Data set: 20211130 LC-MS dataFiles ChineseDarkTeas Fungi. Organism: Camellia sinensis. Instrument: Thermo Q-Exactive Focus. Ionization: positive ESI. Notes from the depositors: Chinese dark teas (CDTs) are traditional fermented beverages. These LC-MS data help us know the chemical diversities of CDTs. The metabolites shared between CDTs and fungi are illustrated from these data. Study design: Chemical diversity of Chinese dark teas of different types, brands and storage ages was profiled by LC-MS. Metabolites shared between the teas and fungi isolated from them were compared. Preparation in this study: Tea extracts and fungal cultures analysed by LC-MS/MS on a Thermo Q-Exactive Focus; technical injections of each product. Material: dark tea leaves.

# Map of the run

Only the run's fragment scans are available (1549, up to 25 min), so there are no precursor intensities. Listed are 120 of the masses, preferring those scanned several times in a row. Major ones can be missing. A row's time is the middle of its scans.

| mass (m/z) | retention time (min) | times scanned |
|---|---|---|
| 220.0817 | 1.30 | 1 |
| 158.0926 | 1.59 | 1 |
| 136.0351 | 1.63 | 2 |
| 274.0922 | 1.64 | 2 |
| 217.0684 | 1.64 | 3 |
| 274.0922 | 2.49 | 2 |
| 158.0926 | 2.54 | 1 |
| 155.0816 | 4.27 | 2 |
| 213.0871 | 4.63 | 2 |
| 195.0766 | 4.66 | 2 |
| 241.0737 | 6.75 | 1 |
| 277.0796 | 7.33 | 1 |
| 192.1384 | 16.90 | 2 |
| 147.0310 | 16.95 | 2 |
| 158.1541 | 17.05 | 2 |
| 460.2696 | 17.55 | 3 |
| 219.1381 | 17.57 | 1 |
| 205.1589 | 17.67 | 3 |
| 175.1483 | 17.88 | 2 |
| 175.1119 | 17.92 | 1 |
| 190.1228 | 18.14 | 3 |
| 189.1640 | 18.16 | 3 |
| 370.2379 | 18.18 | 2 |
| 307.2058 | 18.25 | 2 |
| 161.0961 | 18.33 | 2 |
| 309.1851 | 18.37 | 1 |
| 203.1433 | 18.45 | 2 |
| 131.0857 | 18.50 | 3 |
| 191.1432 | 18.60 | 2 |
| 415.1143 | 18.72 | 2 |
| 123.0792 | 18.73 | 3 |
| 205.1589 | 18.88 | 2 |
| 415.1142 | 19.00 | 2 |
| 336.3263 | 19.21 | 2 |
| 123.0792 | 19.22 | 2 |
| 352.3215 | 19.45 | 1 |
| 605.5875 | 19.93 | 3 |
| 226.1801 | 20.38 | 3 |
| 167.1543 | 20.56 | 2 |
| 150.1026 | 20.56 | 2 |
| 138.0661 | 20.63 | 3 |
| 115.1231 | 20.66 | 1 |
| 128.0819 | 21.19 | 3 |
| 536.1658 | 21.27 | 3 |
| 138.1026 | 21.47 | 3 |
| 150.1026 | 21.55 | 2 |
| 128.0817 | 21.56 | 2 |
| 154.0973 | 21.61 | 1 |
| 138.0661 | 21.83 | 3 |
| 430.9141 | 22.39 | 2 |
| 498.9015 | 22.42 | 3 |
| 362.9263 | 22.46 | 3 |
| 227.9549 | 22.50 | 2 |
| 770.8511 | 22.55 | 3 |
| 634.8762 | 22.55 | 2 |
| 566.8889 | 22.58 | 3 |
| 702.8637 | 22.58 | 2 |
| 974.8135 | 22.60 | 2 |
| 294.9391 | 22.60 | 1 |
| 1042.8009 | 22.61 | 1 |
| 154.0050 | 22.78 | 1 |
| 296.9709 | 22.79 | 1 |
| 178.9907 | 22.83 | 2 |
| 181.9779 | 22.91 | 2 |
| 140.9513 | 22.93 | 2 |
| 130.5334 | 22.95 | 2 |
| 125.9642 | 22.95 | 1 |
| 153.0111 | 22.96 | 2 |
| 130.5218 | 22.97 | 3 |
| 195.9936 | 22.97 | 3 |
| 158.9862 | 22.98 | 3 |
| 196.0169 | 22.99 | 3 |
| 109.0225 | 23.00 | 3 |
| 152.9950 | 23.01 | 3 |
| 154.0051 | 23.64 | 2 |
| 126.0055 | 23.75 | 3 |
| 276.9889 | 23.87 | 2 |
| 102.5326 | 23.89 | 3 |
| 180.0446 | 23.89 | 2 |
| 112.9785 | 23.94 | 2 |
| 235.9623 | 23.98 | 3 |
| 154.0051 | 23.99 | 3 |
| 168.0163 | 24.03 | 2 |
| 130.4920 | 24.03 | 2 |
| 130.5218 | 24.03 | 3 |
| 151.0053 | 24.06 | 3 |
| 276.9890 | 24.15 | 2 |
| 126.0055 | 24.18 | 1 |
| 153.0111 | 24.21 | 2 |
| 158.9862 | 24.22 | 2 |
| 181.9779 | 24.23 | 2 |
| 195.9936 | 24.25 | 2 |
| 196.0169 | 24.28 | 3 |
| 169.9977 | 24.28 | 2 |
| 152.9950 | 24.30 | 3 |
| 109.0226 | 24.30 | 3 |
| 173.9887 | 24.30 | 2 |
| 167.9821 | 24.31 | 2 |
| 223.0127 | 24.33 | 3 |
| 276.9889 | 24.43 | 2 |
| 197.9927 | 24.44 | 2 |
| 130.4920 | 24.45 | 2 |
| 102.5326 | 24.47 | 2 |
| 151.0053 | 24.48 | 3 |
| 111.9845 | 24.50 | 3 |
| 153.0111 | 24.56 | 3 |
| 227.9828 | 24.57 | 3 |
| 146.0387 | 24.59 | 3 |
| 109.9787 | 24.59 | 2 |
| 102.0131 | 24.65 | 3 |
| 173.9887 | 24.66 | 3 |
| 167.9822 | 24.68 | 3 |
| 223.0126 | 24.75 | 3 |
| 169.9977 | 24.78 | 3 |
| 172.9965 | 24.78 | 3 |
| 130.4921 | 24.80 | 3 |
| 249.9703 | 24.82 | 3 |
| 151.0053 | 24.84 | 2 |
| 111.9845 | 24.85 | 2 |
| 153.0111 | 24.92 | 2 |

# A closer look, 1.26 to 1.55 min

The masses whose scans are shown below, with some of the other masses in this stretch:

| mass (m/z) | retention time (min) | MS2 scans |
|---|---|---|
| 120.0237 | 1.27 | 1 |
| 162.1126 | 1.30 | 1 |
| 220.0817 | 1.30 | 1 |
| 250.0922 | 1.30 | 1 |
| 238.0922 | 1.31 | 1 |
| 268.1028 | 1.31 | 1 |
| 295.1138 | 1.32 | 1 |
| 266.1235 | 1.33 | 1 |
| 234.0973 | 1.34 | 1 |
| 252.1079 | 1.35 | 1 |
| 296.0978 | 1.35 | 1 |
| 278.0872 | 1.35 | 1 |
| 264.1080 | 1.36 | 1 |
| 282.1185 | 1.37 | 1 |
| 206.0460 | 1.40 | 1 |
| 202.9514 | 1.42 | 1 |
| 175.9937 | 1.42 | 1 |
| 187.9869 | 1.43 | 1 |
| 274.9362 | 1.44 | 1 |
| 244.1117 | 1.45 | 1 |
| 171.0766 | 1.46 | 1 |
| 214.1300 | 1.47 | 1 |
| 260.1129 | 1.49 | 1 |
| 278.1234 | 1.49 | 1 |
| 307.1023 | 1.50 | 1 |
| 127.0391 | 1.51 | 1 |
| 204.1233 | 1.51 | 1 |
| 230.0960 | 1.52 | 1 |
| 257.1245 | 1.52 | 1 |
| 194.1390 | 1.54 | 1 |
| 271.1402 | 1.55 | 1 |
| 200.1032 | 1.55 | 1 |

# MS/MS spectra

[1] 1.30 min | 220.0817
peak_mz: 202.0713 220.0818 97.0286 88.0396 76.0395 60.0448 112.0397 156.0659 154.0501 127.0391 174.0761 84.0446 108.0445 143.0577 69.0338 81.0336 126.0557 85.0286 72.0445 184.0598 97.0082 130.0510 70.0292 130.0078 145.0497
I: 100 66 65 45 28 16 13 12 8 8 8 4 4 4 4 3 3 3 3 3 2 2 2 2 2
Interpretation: Composition C8H14NO6+; not identified further. Estimated probability 1.00. Class: Carboxylic acids and derivatives.
Peak formulas, by exact mass: 220.0818 = C8H14NO6+ (precursor) | 202.0713 = C8H12NO5+ | 174.0761 = C7H12NO4+ | 156.0659 = C7H10NO3+ | 154.0501 = C7H8NO3+ | 127.0391 = C6H7O3+ | 112.0397 = C5H6NO2+ | 97.0286 = C5H5O2+ | 88.0396 = C3H6NO2+ | 76.0395 = C2H6NO2+ | 60.0448 = C2H6NO+

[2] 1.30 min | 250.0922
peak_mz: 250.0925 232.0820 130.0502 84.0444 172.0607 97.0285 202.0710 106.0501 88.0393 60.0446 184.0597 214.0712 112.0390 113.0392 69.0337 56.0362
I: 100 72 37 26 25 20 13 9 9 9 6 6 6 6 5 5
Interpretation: Composition C9H16NO7+; not identified further. Estimated probability 1.00.
Peak formulas, by exact mass: 250.0925 = C9H16NO7+ (precursor) | 232.0820 = C9H14NO6+ | 214.0712 = C9H12NO5+ | 202.0710 = C8H12NO5+ | 172.0607 = C7H10NO4+ | 130.0502 = C5H8NO3+ | 112.0390 = C5H6NO2+ | 106.0501 = C3H8NO3+ | 97.0285 = C5H5O2+ | 88.0393 = C3H6NO2+ | 84.0444 = C4H6NO+ | 69.0337 = C4H5O+ | 60.0446 = C2H6NO+
Possible structures for C9H17NO8 [M+H-H2O]+ (probability): N-(1-Deoxy-1-fructosyl)serine, O=C(O)C(CO)NCC1(O)OC(CO)C(O)C1O, p=0.06 | O=C(O)C(CO)NCC(=O)C(O)C(O)C(O)CO, p=0.05 | O=C(O)C(CO)NCC1(O)OCC(O)C(O)C1O, p=0.05 | O=CC(NC(CO)C(=O)O)C(O)C(O)C(O)CO (in silico), p=0.03 | none of these, p=0.81

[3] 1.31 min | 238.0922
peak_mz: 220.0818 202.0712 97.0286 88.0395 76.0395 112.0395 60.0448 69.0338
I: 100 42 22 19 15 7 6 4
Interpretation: Ion C8H16NO7+, likely [M+H]+ of C8H15NO7; structure open. Estimated probability 0.97. Class: Carboxylic acids and derivatives.
Peak formulas, by exact mass: 220.0818 = C8H14NO6+ | 202.0712 = C8H12NO5+ | 112.0395 = C5H6NO2+ | 97.0286 = C5H5O2+ | 88.0395 = C3H6NO2+ | 76.0395 = C2H6NO2+ | 69.0338 = C4H5O+ | 60.0448 = C2H6NO+

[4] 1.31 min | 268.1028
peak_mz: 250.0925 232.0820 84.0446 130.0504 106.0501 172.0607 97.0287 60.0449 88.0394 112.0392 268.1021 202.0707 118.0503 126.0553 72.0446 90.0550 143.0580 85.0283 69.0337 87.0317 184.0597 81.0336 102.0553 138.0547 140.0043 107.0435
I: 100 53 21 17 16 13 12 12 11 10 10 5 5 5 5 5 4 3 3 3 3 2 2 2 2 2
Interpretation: Ion C9H18NO8+, likely [M+H]+ of C9H17NO8; structure open. Estimated probability 0.97.
Peak formulas, by exact mass: 268.1021 = C9H18NO8+ (precursor) | 250.0925 = C9H16NO7+ | 232.0820 = C9H14NO6+ | 202.0707 = C8H12NO5+ | 172.0607 = C7H10NO4+ | 130.0504 = C5H8NO3+ | 126.0553 = C6H8NO2+ | 118.0503 = C4H8NO3+ | 112.0392 = C5H6NO2+ | 106.0501 = C3H8NO3+ | 97.0287 = C5H5O2+ | 90.0550 = C3H8NO2+ | 88.0394 = C3H6NO2+ | 84.0446 = C4H6NO+ | 72.0446 = C3H6NO+ | 60.0449 = C2H6NO+
Possible structures for C9H17NO8 [M+H]+ (probability): N-(1-Deoxy-1-fructosyl)serine, O=C(O)C(CO)NCC1(O)OC(CO)C(O)C1O, p=0.11 | none of these, p=0.89

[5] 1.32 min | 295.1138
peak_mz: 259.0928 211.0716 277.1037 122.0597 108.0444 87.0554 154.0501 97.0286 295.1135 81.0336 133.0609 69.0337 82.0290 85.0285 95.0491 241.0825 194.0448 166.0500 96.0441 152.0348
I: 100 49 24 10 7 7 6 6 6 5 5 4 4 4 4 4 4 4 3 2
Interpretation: Ion C10H19N2O8+, likely [M+H]+ of C10H18N2O8; structure open. Estimated probability 0.95.
Peak formulas, by exact mass: 295.1135 = C10H19N2O8+ (precursor) | 277.1037 = C10H17N2O7+ | 259.0928 = C10H15N2O6+ | 211.0716 = C9H11N2O4+ | 154.0501 = C7H8NO3+ | 133.0609 = C4H9N2O3+ | 122.0597 = C7H8NO+ | 108.0444 = C6H6NO+ | 97.0286 = C5H5O2+ | 87.0554 = C3H7N2O+ | 82.0290 = C4H4NO+ | 81.0336 = C5H5O+ | 69.0337 = C4H5O+
Possible structures for C10H18N2O8 [M+H]+ (probability): NC(=O)CC(N)C(=O)OC(C=O)C(O)C(O)C(O)CO, p=0.10 | Fructose-asparagine, NC(=O)CC(NCC(=O)C(O)C(O)C(O)CO)C(=O)O, p=0.03 | none of these, p=0.87

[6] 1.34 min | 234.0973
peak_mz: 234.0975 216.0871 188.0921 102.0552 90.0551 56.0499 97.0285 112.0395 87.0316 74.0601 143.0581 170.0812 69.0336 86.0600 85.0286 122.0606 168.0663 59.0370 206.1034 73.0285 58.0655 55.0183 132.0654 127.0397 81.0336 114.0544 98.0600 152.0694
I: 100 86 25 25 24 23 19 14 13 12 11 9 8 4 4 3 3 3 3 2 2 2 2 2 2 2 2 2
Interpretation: Composition C9H16NO6+; not identified further. Estimated probability 1.00. Class: Carboxylic acids and derivatives.
Peak formulas, by exact mass: 234.0975 = C9H16NO6+ (precursor) | 216.0871 = C9H14NO5+ | 188.0921 = C8H14NO4+ | 170.0812 = C8H12NO3+ | 112.0395 = C5H6NO2+ | 102.0552 = C4H8NO2+ | 97.0285 = C5H5O2+ | 90.0551 = C3H8NO2+ | 86.0600 = C4H8NO+ | 85.0286 = C4H5O2+ | 74.0601 = C3H8NO+ | 69.0336 = C4H5O+ | 56.0499 = C3H6N+

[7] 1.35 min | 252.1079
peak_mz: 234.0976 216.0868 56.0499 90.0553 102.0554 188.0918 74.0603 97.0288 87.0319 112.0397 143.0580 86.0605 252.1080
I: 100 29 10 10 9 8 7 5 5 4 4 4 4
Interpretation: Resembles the [M+H]+ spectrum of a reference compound (O=CC(NCC(O)CO)C(O)C(O)C(O)CO, m/z 254.1234); the precursor differs by -H2. That gives C9H17NO7 ([M+H]+). The formula is firmer than the structure.
Peak formulas, by exact mass: 252.1080 = C9H18NO7+ (precursor) | 234.0976 = C9H16NO6+ | 216.0868 = C9H14NO5+ | 188.0918 = C8H14NO4+ | 112.0397 = C5H6NO2+ | 102.0554 = C4H8NO2+ | 97.0288 = C5H5O2+ | 90.0553 = C3H8NO2+ | 86.0605 = C4H8NO+ | 74.0603 = C3H8NO+

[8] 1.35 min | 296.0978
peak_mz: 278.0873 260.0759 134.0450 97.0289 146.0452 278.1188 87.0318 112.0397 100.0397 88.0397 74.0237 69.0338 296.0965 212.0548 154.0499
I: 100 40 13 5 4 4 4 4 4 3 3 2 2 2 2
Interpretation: Ion C10H18NO9+, likely [M+H]+ of C10H17NO9; structure open. Estimated probability 0.96.
Peak formulas, by exact mass: 296.0965 = C10H18NO9+ (precursor) | 278.0873 = C10H16NO8+ | 146.0452 = C5H8NO4+ | 134.0450 = C4H8NO4+ | 97.0289 = C5H5O2+

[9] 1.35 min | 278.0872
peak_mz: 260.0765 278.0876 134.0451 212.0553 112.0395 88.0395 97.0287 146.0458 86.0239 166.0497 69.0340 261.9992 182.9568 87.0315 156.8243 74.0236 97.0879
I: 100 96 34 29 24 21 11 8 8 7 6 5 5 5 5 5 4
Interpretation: Comes out with scan 8, and together they fit one molecule, C10H17NO9, as [M+H]+ there and [M+H-H2O]+ here. So this ion is probably C10H16NO8+.
Peak formulas, by exact mass: 278.0876 = C10H16NO8+ (precursor) | 260.0765 = C10H14NO7+ | 212.0553 = C9H10NO5+ | 166.0497 = C8H8NO3+ | 146.0458 = C5H8NO4+ | 134.0451 = C4H8NO4+ | 112.0395 = C5H6NO2+ | 97.0287 = C5H5O2+ | 88.0395 = C3H6NO2+ | 86.0239 = C3H4NO2+ | 74.0236 = C2H4NO2+ | 69.0340 = C4H5O+

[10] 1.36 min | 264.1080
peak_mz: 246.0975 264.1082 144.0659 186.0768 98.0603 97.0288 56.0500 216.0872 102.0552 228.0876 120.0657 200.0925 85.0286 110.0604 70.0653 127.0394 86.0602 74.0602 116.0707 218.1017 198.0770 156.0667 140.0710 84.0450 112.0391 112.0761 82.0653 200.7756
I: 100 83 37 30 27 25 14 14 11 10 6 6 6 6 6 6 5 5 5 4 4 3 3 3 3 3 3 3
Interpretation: Composition C10H18NO7+; not identified further. Estimated probability 0.98.
Peak formulas, by exact mass: 264.1082 = C10H18NO7+ (precursor) | 246.0975 = C10H16NO6+ | 228.0876 = C10H14NO5+ | 216.0872 = C9H14NO5+ | 200.0925 = C9H14NO4+ | 186.0768 = C8H12NO4+ | 144.0659 = C6H10NO3+ | 127.0394 = C6H7O3+ | 120.0657 = C4H10NO3+ | 116.0707 = C5H10NO2+ | 110.0604 = C6H8NO+ | 102.0552 = C4H8NO2+ | 98.0603 = C5H8NO+ | 97.0288 = C5H5O2+ | 86.0602 = C4H8NO+ | 85.0286 = C4H5O2+ | 74.0602 = C3H8NO+ | 70.0653 = C4H8N+ | 56.0500 = C3H6N+

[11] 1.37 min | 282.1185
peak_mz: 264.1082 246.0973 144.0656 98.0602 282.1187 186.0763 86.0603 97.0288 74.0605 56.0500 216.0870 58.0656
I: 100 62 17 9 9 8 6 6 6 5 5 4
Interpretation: Ion C10H20NO8+, likely [M+H]+ of C10H19NO8; structure open. Estimated probability 0.96.
Peak formulas, by exact mass: 282.1187 = C10H20NO8+ (precursor) | 264.1082 = C10H18NO7+ | 246.0973 = C10H16NO6+ | 216.0870 = C9H14NO5+ | 186.0763 = C8H12NO4+ | 144.0656 = C6H10NO3+ | 98.0602 = C5H8NO+ | 97.0288 = C5H5O2+ | 86.0603 = C4H8NO+ | 74.0605 = C3H8NO+ | 56.0500 = C3H6N+
Possible structures for C10H19NO8 [M+H]+ (probability): CC(O)C(NC(C=O)C(O)C(O)C(O)CO)C(=O)O (in silico), p=0.13 | CC(O)C(N)C(=O)OC(C=O)C(O)C(O)C(O)CO, p=0.04 | none of these, p=0.83

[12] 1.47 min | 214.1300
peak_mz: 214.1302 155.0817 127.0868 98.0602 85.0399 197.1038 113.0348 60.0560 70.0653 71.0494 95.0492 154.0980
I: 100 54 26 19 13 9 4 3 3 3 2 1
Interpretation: Ion C8H16N5O2+, likely [M+H]+ of C8H15N5O2; structure open. Estimated probability 1.00. Class: Carboxylic acids and derivatives.
Peak formulas, by exact mass: 214.1302 = C8H16N5O2+ (precursor) | 197.1038 = C8H13N4O2+ | 155.0817 = C7H11N2O2+ | 127.0868 = C6H11N2O+ | 113.0348 = C4H5N2O2+ | 98.0602 = C5H8NO+ | 85.0399 = C3H5N2O+ | 71.0494 = C4H7O+ | 70.0653 = C4H8N+
Possible structures for C8H15N5O2 [M+H]+ (probability): 2-[3-[(2S)-3,6-dioxopiperazin-2-yl]propyl]guanidine, NC(N)=NCCCC1NC(=O)CNC1=O, p=0.46 | none of these, p=0.54

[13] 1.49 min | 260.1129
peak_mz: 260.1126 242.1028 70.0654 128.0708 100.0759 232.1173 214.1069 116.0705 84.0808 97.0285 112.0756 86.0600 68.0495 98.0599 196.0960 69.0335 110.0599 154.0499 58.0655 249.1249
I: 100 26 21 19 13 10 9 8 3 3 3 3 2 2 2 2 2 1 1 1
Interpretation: Composition C11H18NO6+; not identified further. Estimated probability 1.00.
Peak formulas, by exact mass: 260.1126 = C11H18NO6+ (precursor) | 242.1028 = C11H16NO5+ | 214.1069 = C10H16NO4+ | 154.0499 = C7H8NO3+ | 128.0708 = C6H10NO2+ | 116.0705 = C5H10NO2+ | 112.0756 = C6H10NO+ | 110.0599 = C6H8NO+ | 100.0759 = C5H10NO+ | 98.0599 = C5H8NO+ | 97.0285 = C5H5O2+ | 86.0600 = C4H8NO+ | 84.0808 = C5H10N+ | 70.0654 = C4H8N+ | 69.0335 = C4H5O+ | 68.0495 = C4H6N+ | 58.0655 = C3H8N+

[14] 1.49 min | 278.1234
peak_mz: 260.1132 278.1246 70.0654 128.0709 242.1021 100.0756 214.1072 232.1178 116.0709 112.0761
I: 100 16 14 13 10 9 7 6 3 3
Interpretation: Ion C11H20NO7+, likely [M+H]+ of C11H19NO7; structure open. Estimated probability 0.98. Class: Carboxylic acids and derivatives.
Peak formulas, by exact mass: 278.1246 = C11H20NO7+ (precursor) | 260.1132 = C11H18NO6+ | 242.1021 = C11H16NO5+ | 232.1178 = C10H18NO5+ | 214.1072 = C10H16NO4+ | 128.0709 = C6H10NO2+ | 100.0756 = C5H10NO+ | 70.0654 = C4H8N+
Possible structures for C11H19NO7 [M+H]+ (probability): N-(1-Deoxy-1-fructosyl)proline, O=C(O)C1CCCN1CC1(O)OC(CO)C(O)C1O, p=0.27 | O=C(O)C1CCCN1CC1(O)OCC(O)C(O)C1O, p=0.16 | O=C(OCC1OC(O)C(O)C(O)C1O)C1CCCN1, p=0.04 | O=CC(O)C(O)C(O)C(O)CN1CCCC1C(=O)O (in silico), p=0.04 | none of these, p=0.49

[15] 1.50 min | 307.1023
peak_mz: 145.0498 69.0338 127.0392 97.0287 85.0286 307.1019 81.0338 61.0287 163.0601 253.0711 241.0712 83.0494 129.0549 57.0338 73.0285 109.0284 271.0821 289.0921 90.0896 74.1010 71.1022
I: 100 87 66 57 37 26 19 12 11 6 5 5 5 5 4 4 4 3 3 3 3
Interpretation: Composition C12H19O9+; not identified further. Estimated probability 0.98.
Peak formulas, by exact mass: 307.1019 = C12H19O9+ (precursor) | 253.0711 = C12H13O6+ | 241.0712 = C11H13O6+ | 163.0601 = C6H11O5+ | 145.0498 = C6H9O4+ | 129.0549 = C6H9O3+ | 127.0392 = C6H7O3+ | 97.0287 = C5H5O2+ | 85.0286 = C4H5O2+ | 83.0494 = C5H7O+ | 81.0338 = C5H5O+ | 73.0285 = C3H5O2+ | 69.0338 = C4H5O+ | 61.0287 = C2H5O2+ | 57.0338 = C3H5O+

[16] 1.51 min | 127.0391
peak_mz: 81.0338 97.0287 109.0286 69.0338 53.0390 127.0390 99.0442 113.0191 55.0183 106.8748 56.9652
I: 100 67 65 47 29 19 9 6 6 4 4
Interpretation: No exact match. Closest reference: Vanillin, COc1cc(C=O)ccc1O ([M+H]+ 153.0546), shifted by -26.0157 (-C2H2). Likely C6H6O3, observed as [M+H]+. Treat the relationship as a lead only.
Peak formulas, by exact mass: 127.0390 = C6H7O3+ (precursor) | 109.0286 = C6H5O2+ | 99.0442 = C5H7O2+ | 97.0287 = C5H5O2+ | 81.0338 = C5H5O+ | 69.0338 = C4H5O+ | 55.0183 = C3H3O+ | 53.0390 = C4H5+

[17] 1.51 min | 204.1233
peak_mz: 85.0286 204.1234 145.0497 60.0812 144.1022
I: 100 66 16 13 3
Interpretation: Composition C9H18NO4+; not identified further. Estimated probability 1.00. Class: Carboxylic acids and derivatives.
Peak formulas, by exact mass: 204.1234 = C9H18NO4+ (precursor) | 145.0497 = C6H9O4+ | 85.0286 = C4H5O2+ | 60.0812 = C3H10N+

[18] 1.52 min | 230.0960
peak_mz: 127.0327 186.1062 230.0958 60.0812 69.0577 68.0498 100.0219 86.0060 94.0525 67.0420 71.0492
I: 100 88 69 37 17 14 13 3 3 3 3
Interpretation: C9H16N3O2S, seen as [M]+. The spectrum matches Ergothioneine, C[N+](C)(C)C(Cc1c[nH]c(=S)[nH]1)C(=O)O (MSI level 2). Belongs to Carboxylic acids and derivatives.
Peak formulas, by exact mass: 230.0958 = C9H16N3O2S+ (precursor) | 186.1062 = C8H16N3S+ | 127.0327 = C5H7N2S+ | 100.0219 = C4H6NS+ | 86.0060 = C3H4NS+ | 68.0498 = C4H6N+ | 60.0812 = C3H10N+ protonated trimethylamine

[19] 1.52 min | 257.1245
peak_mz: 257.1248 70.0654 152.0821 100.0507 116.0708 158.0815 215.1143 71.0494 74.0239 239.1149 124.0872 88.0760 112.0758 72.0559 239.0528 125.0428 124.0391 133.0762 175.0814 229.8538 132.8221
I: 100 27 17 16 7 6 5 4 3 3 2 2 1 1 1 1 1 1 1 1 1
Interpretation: Ion C10H17N4O4+, likely [M+H]+ of C10H16N4O4; structure open. Estimated probability 0.98. Class: Carboxylic acids and derivatives.
Peak formulas, by exact mass: 257.1248 = C10H17N4O4+ (precursor) | 239.1149 = C10H15N4O3+ | 215.1143 = C8H15N4O3+ | 158.0815 = C7H12NO3+ | 152.0821 = C7H10N3O+ | 124.0872 = C6H10N3+ | 116.0708 = C5H10NO2+ | 112.0758 = C6H10NO+ | 100.0507 = C3H6N3O+ | 88.0760 = C4H10NO+ | 74.0239 = C2H4NO2+ | 71.0494 = C4H7O+ | 70.0654 = C4H8N+
Possible structures for C10H16N4O4 [M+H]+ (probability): CC(=O)NC(CCCNc1ncc(O)[nH]1)C(=O)O (in silico), p=0.18 | CC(=O)NC(CCCN1CC(=O)NC1=N)C(=O)O (in silico), p=0.03 | none of these, p=0.79

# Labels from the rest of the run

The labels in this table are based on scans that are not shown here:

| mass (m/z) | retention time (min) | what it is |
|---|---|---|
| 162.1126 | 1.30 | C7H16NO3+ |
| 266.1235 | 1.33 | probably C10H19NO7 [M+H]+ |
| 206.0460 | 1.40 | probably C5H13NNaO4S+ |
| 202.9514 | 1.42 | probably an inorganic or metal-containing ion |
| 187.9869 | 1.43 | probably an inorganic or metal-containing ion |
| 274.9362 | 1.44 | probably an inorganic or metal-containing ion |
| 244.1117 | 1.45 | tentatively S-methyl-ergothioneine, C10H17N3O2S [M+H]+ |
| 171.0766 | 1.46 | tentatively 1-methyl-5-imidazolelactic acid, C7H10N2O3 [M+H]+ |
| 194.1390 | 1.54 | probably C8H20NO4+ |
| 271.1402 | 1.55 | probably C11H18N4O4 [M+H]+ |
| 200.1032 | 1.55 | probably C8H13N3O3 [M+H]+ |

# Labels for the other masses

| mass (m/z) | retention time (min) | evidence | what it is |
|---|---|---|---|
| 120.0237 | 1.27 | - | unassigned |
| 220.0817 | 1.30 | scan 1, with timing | probably [M+H-H2O]+ of the molecule that gives 238.0922 (C8H15NO7) |
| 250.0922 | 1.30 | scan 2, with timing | probably [M+H-H2O]+ of the molecule that gives 268.1028 (C9H17NO8) |
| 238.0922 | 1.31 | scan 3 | probably C8H15NO7 [M+H]+ |
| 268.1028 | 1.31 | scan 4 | probably C9H17NO8 [M+H]+ |
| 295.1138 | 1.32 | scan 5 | probably C10H18N2O8 [M+H]+ |
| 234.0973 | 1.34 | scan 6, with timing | probably [M+H-H2O]+ of the molecule that gives 252.1079 (C9H17NO7) |
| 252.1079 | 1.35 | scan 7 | probably C9H17NO7 [M+H]+ |
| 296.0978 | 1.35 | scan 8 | probably C10H17NO9 [M+H]+ |
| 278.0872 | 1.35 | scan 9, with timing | probably [M+H-H2O]+ of the molecule that gives 296.0978 (C10H17NO9) |
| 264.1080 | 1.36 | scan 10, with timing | probably [M+H-H2O]+ of the molecule that gives 282.1185 (C10H19NO8) |
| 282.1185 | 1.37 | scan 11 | probably C10H19NO8 [M+H]+ |
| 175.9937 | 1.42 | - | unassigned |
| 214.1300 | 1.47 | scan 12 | probably C8H15N5O2 [M+H]+ |
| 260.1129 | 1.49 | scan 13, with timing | probably [M+H-H2O]+ of the molecule that gives 278.1234 (C11H19NO7) |
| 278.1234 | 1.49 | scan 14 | probably C11H19NO7 [M+H]+ |
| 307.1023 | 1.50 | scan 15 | C12H19O9+ |
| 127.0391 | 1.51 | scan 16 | probably C6H6O3 [M+H]+ |
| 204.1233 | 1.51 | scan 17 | C9H18NO4+ |
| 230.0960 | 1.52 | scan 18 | putatively Ergothioneine, C9H16N3O2S [M]+ |
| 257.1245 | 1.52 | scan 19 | probably C10H16N4O4 [M+H]+ |

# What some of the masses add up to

- At 1.31 min, 2 masses probably come from one molecule, C8H15NO7: 238.0922 [M+H]+ and 220.0817 [M+H-H2O]+.
- At 1.31 min, 2 masses probably come from one molecule, C9H17NO8: 268.1028 [M+H]+ and 250.0922 [M+H-H2O]+.
- At 1.35 min, 2 masses probably come from one molecule, C9H17NO7: 252.1079 [M+H]+ and 234.0973 [M+H-H2O]+.
- At 1.35 min, 2 masses probably come from one molecule, C10H17NO9: 296.0978 [M+H]+ and 278.0872 [M+H-H2O]+.
- At 1.37 min, 2 masses probably come from one molecule, C10H19NO8: 282.1185 [M+H]+ and 264.1080 [M+H-H2O]+.
- At 1.49 min, 2 masses probably come from one molecule, C11H19NO7: 278.1234 [M+H]+ and 260.1129 [M+H-H2O]+.